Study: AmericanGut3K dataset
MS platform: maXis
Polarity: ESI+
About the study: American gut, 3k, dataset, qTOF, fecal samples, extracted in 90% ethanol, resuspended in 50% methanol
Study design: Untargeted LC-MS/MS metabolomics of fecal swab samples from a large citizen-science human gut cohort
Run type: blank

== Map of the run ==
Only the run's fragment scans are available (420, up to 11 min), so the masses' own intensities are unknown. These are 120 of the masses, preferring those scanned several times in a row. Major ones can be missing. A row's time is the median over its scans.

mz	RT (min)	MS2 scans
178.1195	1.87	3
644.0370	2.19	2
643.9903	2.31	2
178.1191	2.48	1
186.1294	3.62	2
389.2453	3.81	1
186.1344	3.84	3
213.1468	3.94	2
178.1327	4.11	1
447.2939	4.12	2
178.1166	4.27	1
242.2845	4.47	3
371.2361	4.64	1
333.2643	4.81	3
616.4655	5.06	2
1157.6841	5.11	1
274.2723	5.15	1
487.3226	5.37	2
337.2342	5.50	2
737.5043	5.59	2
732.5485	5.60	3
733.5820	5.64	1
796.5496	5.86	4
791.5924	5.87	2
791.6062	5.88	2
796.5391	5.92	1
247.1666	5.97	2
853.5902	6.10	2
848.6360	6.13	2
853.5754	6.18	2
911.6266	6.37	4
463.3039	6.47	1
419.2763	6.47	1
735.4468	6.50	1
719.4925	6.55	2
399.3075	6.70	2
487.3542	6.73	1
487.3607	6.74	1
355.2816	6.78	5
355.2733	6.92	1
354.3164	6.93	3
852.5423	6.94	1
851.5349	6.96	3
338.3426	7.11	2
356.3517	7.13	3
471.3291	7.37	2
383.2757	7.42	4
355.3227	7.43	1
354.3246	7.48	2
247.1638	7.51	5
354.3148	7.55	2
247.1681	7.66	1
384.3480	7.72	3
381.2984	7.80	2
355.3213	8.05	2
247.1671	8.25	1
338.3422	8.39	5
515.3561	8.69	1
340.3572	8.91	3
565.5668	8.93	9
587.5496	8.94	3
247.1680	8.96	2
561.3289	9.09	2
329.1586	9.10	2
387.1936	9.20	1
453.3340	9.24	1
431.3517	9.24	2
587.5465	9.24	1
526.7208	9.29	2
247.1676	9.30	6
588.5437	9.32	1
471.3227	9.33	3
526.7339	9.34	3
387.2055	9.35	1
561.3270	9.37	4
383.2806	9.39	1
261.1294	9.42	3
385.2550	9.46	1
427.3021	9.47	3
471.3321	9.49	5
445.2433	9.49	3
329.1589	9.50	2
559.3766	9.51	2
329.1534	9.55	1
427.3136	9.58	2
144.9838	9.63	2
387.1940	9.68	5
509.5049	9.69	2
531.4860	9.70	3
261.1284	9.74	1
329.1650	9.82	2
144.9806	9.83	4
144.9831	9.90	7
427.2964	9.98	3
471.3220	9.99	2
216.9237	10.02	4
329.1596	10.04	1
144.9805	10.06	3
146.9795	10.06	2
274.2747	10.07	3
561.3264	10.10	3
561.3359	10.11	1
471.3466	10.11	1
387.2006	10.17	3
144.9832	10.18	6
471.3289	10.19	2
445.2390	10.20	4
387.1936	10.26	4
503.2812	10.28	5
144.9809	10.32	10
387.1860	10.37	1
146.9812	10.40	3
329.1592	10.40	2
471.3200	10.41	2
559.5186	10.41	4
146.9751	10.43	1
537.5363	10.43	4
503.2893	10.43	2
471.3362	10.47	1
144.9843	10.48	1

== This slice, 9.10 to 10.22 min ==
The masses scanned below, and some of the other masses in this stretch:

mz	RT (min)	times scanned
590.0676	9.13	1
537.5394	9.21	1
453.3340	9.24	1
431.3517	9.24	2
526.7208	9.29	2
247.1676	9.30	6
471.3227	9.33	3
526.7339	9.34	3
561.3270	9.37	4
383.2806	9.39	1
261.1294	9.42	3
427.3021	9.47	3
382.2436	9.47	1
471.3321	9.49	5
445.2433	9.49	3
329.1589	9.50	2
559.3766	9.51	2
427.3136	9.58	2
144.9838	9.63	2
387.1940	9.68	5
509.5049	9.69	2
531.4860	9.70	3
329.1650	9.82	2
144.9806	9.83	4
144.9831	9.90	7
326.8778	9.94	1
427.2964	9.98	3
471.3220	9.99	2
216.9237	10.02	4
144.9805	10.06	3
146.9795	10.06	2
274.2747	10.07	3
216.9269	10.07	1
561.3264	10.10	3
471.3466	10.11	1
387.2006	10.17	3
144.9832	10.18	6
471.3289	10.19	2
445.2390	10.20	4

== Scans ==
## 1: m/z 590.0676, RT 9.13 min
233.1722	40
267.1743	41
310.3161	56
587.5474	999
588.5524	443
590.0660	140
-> Likely inorganic or metal-containing ion. A better scan would help confirm this.

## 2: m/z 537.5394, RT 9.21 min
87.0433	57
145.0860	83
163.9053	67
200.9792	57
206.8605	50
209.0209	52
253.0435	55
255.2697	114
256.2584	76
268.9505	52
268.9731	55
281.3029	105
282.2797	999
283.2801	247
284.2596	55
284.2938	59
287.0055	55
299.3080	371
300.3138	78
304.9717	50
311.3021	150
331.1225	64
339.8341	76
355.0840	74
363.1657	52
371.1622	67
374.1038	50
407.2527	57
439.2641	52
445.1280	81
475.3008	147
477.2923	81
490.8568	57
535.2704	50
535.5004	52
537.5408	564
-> By mass alone: 145.0860 C7H13O3+, 87.0433 C4H7O2+. Formula: undetermined. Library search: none.

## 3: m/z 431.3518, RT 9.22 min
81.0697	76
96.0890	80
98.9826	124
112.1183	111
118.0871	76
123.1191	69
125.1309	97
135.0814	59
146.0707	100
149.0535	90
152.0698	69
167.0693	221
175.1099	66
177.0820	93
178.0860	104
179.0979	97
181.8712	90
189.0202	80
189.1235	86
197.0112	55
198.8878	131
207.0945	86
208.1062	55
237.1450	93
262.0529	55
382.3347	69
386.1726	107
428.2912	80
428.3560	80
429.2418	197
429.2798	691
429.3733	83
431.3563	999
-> By mass alone: 146.0707 C8H8N3+, 81.0697 C6H9+. Formula: undetermined. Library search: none.

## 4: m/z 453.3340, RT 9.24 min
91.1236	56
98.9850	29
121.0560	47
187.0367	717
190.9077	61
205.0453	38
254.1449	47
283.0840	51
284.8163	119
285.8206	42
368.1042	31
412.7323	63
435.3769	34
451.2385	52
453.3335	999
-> Ion formula C30H45O3+; adduct and structure open. A better scan would help confirm this.

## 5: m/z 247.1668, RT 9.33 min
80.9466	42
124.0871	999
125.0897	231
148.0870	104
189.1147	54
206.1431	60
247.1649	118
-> Ion formula C12H19N6+; adduct and structure open. A better scan would help confirm this.
Peak formulas, by exact mass: 247.1649 C12H19N6+ precursor | 148.0870 C8H10N3+ (loss of C4H9N3) | 124.0871 C6H10N3+

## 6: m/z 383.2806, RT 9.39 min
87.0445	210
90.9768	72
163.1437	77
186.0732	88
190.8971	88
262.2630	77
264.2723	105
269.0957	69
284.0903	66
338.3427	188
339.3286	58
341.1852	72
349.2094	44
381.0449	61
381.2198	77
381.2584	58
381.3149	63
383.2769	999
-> Tentative composition C22H39O5+. A better scan would help confirm this.

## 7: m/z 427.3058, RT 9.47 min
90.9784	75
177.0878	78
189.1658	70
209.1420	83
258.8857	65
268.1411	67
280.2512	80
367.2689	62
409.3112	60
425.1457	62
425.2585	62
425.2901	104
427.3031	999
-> Tentative composition C22H44NaO6+. A better scan would help confirm this.

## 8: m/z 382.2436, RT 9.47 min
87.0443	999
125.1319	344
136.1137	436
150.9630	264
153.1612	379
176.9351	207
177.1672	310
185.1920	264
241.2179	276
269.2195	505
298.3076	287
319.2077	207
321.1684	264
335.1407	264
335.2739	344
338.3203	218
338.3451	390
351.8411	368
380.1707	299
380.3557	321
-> By mass alone: 125.1319 C9H17+, 87.0443 C4H7O2+. Formula: undetermined. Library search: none.

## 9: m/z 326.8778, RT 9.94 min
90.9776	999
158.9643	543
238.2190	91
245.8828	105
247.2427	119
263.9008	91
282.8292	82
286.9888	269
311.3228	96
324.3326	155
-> Likely salt cluster ion: C2H4O4Cl2F3Na3K+. A better scan would help confirm this.

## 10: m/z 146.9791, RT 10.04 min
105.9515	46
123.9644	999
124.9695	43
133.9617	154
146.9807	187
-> Likely inorganic or metal-containing ion.

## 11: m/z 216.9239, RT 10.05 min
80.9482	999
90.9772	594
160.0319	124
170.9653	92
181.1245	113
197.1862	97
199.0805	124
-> Likely salt cluster ion: C2H2O4ClNa4+. A better scan would help confirm this.

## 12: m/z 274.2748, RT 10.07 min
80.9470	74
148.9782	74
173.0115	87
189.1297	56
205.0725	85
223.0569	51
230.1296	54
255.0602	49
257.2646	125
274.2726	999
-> Tentative composition C16H36NO2+. A better scan would help confirm this.

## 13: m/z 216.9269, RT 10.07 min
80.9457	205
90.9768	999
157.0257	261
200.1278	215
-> Likely inorganic or metal-containing ion.

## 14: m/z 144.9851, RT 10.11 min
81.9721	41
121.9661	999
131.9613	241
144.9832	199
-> Likely inorganic or metal-containing ion. A better scan would help confirm this.

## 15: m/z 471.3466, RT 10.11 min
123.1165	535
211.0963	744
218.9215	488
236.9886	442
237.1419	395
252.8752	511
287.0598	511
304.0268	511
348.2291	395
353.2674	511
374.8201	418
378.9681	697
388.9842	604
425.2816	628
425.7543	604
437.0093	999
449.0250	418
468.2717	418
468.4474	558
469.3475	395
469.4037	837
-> Tentative composition C30H47O4+.

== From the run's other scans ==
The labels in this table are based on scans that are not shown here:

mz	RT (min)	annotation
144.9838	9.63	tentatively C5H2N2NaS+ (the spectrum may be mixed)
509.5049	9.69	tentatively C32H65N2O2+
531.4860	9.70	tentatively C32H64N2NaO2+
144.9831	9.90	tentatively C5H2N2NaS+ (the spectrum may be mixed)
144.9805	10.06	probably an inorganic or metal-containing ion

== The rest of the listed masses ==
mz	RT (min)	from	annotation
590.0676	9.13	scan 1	probably an inorganic or metal-containing ion
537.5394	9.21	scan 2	unknown
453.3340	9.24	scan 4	probably C30H45O3+
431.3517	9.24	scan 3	unknown
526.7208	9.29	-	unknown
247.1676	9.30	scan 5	probably C12H19N6+
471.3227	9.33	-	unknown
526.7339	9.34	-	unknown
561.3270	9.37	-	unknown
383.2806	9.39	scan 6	tentatively C22H39O5+
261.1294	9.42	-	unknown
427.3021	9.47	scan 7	tentatively C22H44NaO6+
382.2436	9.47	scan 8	unknown
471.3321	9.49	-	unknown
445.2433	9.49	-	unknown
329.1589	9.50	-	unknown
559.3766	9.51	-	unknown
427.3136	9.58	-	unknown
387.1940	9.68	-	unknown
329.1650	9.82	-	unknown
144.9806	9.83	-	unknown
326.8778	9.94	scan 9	probably a salt cluster ion
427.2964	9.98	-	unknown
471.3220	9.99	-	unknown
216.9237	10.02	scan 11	probably a salt cluster ion
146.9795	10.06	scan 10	probably an inorganic or metal-containing ion
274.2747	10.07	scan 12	tentatively C16H36NO2+
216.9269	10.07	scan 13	probably an inorganic or metal-containing ion
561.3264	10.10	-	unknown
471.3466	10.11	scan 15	tentatively C30H47O4+
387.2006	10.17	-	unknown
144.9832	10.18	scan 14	probably an inorganic or metal-containing ion
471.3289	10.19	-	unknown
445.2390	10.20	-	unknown